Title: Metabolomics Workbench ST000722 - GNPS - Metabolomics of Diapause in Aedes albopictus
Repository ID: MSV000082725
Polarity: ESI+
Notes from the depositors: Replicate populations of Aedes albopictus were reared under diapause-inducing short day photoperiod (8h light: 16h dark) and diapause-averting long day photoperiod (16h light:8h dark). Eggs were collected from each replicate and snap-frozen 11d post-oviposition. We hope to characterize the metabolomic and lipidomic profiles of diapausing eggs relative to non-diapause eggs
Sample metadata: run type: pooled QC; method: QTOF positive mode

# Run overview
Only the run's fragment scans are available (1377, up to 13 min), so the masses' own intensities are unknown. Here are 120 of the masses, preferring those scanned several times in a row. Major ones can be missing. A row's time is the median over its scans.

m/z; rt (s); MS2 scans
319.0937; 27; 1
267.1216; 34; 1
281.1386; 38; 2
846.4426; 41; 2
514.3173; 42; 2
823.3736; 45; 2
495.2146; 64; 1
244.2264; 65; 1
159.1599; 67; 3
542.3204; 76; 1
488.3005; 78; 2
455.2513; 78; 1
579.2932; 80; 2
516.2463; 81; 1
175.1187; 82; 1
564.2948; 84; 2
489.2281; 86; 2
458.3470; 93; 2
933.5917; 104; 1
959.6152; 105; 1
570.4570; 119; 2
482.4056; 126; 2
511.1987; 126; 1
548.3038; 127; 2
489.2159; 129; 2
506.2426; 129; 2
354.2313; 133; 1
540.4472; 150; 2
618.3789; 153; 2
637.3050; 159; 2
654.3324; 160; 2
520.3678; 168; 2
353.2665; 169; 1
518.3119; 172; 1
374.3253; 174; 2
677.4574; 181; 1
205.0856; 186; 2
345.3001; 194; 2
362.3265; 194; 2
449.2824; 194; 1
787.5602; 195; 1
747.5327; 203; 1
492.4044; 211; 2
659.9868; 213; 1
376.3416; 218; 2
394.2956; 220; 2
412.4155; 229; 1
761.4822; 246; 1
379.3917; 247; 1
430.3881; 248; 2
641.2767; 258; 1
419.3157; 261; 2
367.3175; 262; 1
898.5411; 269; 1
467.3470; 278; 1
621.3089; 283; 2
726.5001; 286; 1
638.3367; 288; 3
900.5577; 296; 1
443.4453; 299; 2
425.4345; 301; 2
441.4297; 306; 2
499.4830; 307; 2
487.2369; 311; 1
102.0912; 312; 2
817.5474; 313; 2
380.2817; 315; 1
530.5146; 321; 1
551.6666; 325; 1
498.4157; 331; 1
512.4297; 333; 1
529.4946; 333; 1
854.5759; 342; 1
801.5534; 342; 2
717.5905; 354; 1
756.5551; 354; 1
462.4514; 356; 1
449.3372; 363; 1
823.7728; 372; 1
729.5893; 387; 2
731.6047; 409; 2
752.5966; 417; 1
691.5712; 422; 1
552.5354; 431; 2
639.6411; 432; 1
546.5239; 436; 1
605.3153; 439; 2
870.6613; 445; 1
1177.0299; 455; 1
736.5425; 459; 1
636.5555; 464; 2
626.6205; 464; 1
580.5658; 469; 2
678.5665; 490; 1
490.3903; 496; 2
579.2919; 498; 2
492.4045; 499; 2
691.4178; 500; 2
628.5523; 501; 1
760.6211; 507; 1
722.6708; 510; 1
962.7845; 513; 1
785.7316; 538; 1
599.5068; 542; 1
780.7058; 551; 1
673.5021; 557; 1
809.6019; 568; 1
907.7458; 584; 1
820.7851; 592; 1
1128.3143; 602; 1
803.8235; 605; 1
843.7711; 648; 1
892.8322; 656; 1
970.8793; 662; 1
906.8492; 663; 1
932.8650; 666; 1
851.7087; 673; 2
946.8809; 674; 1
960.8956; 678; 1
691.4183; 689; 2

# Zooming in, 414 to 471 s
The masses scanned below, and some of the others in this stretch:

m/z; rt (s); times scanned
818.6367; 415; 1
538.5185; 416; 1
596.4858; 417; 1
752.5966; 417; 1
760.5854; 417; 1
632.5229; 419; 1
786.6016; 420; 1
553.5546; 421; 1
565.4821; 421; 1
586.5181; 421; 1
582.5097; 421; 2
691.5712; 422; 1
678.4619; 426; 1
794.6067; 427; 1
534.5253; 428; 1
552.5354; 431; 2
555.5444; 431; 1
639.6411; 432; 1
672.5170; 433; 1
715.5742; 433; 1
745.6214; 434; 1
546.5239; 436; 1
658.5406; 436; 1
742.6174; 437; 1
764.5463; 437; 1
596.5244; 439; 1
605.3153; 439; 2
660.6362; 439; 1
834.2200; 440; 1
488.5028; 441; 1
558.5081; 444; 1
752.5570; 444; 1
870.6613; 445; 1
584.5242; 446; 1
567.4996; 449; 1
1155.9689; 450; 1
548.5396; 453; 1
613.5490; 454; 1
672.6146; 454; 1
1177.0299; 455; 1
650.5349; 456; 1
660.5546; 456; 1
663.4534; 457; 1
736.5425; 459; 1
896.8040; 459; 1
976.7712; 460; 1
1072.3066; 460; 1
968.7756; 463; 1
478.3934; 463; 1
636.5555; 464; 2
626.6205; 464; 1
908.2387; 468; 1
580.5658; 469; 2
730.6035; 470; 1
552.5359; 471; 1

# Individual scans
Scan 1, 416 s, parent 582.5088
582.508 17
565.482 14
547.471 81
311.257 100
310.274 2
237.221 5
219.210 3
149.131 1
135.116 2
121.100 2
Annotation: DG 16:1_16:1, C35H64O5, [M+NH4]+; diacylglycerol by its class-specific fragments. Chain lengths come from the fragments; sn-positions and double-bond positions are open.
Peaks:
  237.221 = C16H29O+
  311.257 = C19H35O3+
  547.471 = C35H63O4+ (H2O + NH3 lost)
  565.482 = C35H65O5+ (NH3 lost)
  582.508 = C35H68NO5+ precursor

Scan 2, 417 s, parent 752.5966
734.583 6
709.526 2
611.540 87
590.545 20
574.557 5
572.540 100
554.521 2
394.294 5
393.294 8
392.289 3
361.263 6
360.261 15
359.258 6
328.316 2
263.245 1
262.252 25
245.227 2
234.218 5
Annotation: Likely the lipid HexCer 36:0;O2 (C42H83NO8, [M+Na]+).
Peaks:
  234.218 = C14H29NNa+
  359.258 = C23H35O3+
  572.540 = C36H71NNaO2+
  574.557 = C38H72NO2+
  590.545 = C36H73NNaO3+

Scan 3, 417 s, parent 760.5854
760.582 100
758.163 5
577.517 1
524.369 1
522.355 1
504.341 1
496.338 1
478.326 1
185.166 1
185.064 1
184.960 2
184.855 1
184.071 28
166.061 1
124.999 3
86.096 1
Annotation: Best ion formula, uncertain: C42H83NO8P+. This spectrum alone may not be enough to confirm it.

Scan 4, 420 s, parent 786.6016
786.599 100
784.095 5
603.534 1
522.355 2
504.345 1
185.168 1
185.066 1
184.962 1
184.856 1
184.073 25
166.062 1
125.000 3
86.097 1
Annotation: phosphatidylcholine; PC 36:2; C44H84NO8P; [M+H]+.
Peaks:
  125.000 = C2H6O4P+
  184.073 = C5H15NO4P+
  504.345 = C26H51NO6P+
  522.355 = C26H53NO7P+
  786.599 = C44H85NO8P+ precursor

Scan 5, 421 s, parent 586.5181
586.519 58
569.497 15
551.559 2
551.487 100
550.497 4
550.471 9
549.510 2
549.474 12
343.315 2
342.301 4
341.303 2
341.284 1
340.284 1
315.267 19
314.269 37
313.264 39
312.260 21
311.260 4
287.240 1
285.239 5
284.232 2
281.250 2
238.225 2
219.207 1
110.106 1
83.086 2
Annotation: Best ion formula, uncertain: C38H68NO3+.

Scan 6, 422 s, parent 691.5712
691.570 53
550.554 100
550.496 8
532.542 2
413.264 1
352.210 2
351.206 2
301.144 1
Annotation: Neutral losses: C2H8NO4P to 550.554. Candidate ion formulas, none certain: C38H80N2O6P+, score 0.18.

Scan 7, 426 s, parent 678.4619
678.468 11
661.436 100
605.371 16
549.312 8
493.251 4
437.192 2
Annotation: Neutral losses: NH3 to 661.436. Candidate ion formulas, none certain: C44H60N3O3+, score 0.19.

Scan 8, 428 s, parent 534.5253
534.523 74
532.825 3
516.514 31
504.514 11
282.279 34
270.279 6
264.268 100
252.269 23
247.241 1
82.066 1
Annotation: The ion is C35H68NO2+.
Peaks:
  252.269 = C17H34N+
  264.268 = C18H34N+
  270.279 = C17H36NO+
  282.279 = C18H36NO+
  504.514 = C34H66NO+ (CH2O lost)
  516.514 = C35H66NO+ (H2O lost)
  534.523 = C35H68NO2+ precursor

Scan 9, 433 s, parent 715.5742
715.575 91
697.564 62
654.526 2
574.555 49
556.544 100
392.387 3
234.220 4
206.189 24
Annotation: Ion C40H80N2O6P+, likely [M+H]+ of C40H79N2O6P; structure open. Class: Organic phosphoric acids and derivatives.
Peaks:
  206.189 = C14H24N+
  556.544 = C38H70NO+
  574.555 = C38H72NO2+
  697.564 = C40H78N2O5P+ (H2O lost)
  715.575 = C40H80N2O6P+ precursor

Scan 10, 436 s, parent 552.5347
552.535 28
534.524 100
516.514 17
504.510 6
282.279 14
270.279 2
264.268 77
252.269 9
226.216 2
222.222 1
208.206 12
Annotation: Level 3: Cer 18:1;O2/17:0 | C35H69NO3 | [M+H]+.
Peaks:
  208.206 = C14H26N+
  252.269 = C17H34N+
  264.268 = C18H34N+
  282.279 = C18H36NO+
  516.514 = C35H66NO+ (2 H2O lost)
  534.524 = C35H68NO2+ (H2O lost)
  552.535 = C35H70NO3+ precursor

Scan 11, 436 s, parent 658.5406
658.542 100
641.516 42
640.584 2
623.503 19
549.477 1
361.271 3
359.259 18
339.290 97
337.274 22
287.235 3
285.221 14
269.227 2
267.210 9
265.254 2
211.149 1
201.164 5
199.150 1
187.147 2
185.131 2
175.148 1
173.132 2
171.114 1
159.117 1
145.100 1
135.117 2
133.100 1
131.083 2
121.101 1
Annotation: Fragments are those of a diacylglycerol. Mass fits DG 18:1_20:5, C41H68O5, as [M+NH4]+.
Peaks:
  201.164 = C15H21+
  267.210 = C20H27+
  285.221 = C20H29O+
  337.274 = C21H37O3+
  339.290 = C21H39O3+
  359.259 = C23H35O3+
  623.503 = C41H67O4+ (H2O + NH3 lost)
  641.516 = C41H69O5+ (NH3 lost)
  658.542 = C41H72NO5+ precursor

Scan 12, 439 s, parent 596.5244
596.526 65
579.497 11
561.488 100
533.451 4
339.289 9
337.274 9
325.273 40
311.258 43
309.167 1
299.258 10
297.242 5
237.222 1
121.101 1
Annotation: diacylglycerol; DG 16:1_17:1; C36H66O5; [M+NH4]+.
Peaks:
  297.242 = C18H33O3+
  299.258 = C18H35O3+
  311.258 = C19H35O3+
  325.273 = C20H37O3+
  337.274 = C21H37O3+
  339.289 = C21H39O3+
  561.488 = C36H65O4+ (H2O + NH3 lost)
  579.497 = C36H67O5+ (NH3 lost)
  596.526 = C36H70NO5+ precursor

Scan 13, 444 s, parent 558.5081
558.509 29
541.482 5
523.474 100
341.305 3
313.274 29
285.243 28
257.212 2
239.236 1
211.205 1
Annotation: DG 14:0_16:0, C33H64O5, [M+NH4]+; diacylglycerol by its class-specific fragments.
Peaks:
  285.243 = C17H33O3+
  313.274 = C19H37O3+
  523.474 = C33H63O4+ (H2O + NH3 lost)
  541.482 = C33H65O5+ (NH3 lost)
  558.509 = C33H68NO5+ precursor

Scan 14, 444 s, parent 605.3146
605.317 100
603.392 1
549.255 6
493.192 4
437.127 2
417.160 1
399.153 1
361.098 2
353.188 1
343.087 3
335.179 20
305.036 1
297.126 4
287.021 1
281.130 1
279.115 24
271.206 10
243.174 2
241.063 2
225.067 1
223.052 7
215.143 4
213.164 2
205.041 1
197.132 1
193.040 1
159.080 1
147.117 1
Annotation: Tentative: Bis (2,4-di-tert-butylphenyl) pentaerythritol diphosphite (C33H50O6P2, [M+H]+), CC(C)(C)c1ccc(OP2OCC3(CO2)COP(Oc2ccc(C(C)(C)C)cc2C(C)(C)C)OC3)c(C(C)(C)C)c1, or a close isomer.
Peaks:
  159.080 = C11H11O+
  213.164 = C16H21+
  215.143 = C15H19O+
  223.052 = C11H12O3P+
  243.174 = C17H23O+
  271.206 = C19H27O+
  335.179 = C19H28O3P+
  605.317 = C33H51O6P2+ precursor

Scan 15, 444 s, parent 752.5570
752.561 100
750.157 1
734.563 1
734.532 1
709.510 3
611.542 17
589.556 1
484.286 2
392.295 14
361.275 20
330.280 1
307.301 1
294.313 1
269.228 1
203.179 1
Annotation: [M+H]+ of PE O-38:5, C43H78NO7P.
Peaks:
  307.301 = C21H39O+
  392.295 = C27H38NO+
  589.556 = C39H73O3+
  611.542 = C41H71O3+
  752.561 = C43H79NO7P+ precursor

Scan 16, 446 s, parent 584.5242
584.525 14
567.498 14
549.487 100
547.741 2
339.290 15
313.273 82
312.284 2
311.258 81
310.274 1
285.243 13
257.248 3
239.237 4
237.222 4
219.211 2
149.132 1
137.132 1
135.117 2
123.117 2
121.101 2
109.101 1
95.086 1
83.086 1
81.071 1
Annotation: Lipid: DG 16:0_16:1 (C35H66O5, [M+NH4]+). Chain lengths come from the fragments; sn-positions and double-bond positions are open.
Peaks:
  237.222 = C16H29O+
  239.237 = C16H31O+
  285.243 = C17H33O3+
  311.258 = C19H35O3+
  313.273 = C19H37O3+
  339.290 = C21H39O3+
  549.487 = C35H65O4+ (H2O + NH3 lost)
  567.498 = C35H67O5+ (NH3 lost)
  584.525 = C35H70NO5+ precursor

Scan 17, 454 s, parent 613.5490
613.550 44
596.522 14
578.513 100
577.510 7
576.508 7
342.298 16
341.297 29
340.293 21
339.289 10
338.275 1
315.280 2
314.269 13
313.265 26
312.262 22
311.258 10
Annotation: Neutral losses: NH3 to 596.522, H2O + NH3 to 578.513. Candidate ion formulas, none certain: C36H73N2O5+, score 0.60. Assuming C36H73N2O5+: peaks explained: 596.522 C36H70NO5+, 578.513 C36H68NO4+, 342.298 C20H40NO3+, 339.289 C21H39O3+, 314.269 C18H36NO3+, 313.265 C21H33N2+, 311.258 C19H35O3+.

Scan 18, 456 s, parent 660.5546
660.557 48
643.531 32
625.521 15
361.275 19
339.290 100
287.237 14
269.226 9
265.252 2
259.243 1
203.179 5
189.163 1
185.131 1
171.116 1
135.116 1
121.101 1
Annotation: Lipid: DG 18:1_20:4 (C41H70O5, [M+NH4]+).
Peaks:
  203.179 = C15H23+
  269.226 = C20H29+
  287.237 = C20H31O+
  339.290 = C21H39O3+
  361.275 = C23H37O3+
  625.521 = C41H69O4+ (H2O + NH3 lost)
  643.531 = C41H71O5+ (NH3 lost)
  660.557 = C41H74NO5+ precursor

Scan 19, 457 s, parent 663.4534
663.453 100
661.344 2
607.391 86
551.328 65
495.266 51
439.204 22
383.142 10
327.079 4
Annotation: Level 2: Tris(2,4-di-tert-butylphenyl)phosphate | C42H63O4P | [M+H]+ | O=P(Oc1ccc(C(C)(C)C)cc1C(C)(C)C)(Oc1ccc(C(C)(C)C)cc1C(C)(C)C)Oc1ccc(C(C)(C)C)cc1C(C)(C)C Stereochemistry is not determined.
Peaks:
  383.142 = C22H24O4P+
  439.204 = C26H32O4P+
  495.266 = C30H40O4P+
  551.328 = C34H48O4P+
  607.391 = C38H56O4P+ (C4H8 lost)
  663.453 = C42H64O4P+ precursor

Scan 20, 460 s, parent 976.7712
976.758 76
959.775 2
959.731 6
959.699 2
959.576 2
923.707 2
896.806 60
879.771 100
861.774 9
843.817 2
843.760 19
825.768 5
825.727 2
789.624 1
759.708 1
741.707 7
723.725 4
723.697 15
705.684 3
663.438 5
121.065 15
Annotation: Neutral losses: HPO3 to 896.806. Low-mass fragments fit 121.065 C8H9O+.

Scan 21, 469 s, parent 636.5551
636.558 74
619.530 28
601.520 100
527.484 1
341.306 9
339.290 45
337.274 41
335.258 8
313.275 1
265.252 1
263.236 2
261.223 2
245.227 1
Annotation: DG 18:1_18:2, C39H70O5, [M+NH4]+; diacylglycerol by its class-specific fragments.
Peaks:
  335.258 = C21H35O3+
  337.274 = C21H37O3+
  339.290 = C21H39O3+
  341.306 = C21H41O3+
  601.520 = C39H69O4+ (H2O + NH3 lost)
  619.530 = C39H71O5+ (NH3 lost)
  636.558 = C39H74NO5+ precursor

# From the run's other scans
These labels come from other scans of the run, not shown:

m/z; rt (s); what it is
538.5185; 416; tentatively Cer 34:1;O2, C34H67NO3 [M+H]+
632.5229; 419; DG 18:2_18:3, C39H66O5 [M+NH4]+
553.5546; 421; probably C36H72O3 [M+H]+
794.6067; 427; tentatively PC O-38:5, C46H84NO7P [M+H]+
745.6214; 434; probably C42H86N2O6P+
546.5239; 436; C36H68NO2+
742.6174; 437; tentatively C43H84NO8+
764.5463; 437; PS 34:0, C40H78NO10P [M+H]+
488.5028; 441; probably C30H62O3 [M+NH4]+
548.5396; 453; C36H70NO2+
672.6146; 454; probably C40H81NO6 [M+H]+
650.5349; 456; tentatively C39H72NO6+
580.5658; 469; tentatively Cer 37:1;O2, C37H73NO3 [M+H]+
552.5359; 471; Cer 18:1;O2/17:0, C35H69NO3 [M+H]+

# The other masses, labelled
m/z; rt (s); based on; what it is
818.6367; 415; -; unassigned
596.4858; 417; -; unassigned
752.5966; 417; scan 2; likely HexCer 36:0;O2, C42H83NO8 [M+Na]+
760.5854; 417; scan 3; tentatively C42H83NO8P+
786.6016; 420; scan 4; PC 36:2, C44H84NO8P [M+H]+
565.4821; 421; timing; probably [M+H]+ of the molecule that gives 582.5097 (DG 16:1_16:1)
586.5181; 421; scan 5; tentatively C38H68NO3+
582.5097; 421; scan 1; DG 16:1_16:1, C35H64O5 [M+NH4]+
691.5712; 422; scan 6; unassigned
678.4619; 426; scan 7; unassigned
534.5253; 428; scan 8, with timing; probably [M+H-H2O]+ of the molecule that gives 552.5354 (Cer 18:1;O2/17:0)
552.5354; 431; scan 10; Cer 18:1;O2/17:0, C35H69NO3 [M+H]+
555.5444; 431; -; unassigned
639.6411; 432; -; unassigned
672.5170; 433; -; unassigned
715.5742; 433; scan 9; probably C40H79N2O6P [M+H]+
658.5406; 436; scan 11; DG 18:1_20:5, C41H68O5 [M+NH4]+
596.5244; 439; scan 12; DG 16:1_17:1, C36H66O5 [M+NH4]+
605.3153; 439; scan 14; tentatively Bis (2,4-di-tert-butylphenyl) pentaerythritol diphosphite or an isomer, C33H50O6P2 [M+H]+, usually a lab contaminant
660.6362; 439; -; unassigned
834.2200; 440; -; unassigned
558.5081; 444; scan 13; DG 14:0_16:0, C33H64O5 [M+NH4]+
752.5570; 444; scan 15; PE O-38:5, C43H78NO7P [M+H]+
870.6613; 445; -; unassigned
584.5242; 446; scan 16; DG 16:0_16:1, C35H66O5 [M+NH4]+
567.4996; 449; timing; probably [M+H]+ of the molecule that gives 584.5242 (DG 16:0_16:1)
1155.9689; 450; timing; probably [2M+Na]+ of the molecule that gives 584.5242 (DG 16:0_16:1)
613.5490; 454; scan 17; unassigned
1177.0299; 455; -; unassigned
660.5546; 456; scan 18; DG 18:1_20:4, C41H70O5 [M+NH4]+
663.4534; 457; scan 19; putatively Tris(2,4-di-tert-butylphenyl)phosphate, C42H63O4P [M+H]+, usually a lab contaminant
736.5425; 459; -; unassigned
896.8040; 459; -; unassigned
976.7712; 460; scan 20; unassigned
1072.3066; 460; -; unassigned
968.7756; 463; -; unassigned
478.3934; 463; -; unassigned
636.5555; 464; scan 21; DG 18:1_18:2, C39H70O5 [M+NH4]+
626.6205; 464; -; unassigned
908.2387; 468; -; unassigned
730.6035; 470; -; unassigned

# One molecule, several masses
- At 421 s, 2 masses probably come from one molecule, DG 16:1_16:1 (C35H64O5): 582.5097 [M+NH4]+ and 565.4821 [M+H]+.
- At 431 s, 2 masses probably come from one molecule, Cer 18:1;O2/17:0 (C35H69NO3): 552.5354 [M+H]+ and 534.5253 [M+H-H2O]+.
- At 446 s, 3 masses probably come from one molecule, DG 16:0_16:1 (C35H66O5): 584.5242 [M+NH4]+, 567.4996 [M+H]+ and 1155.9689 [2M+Na]+.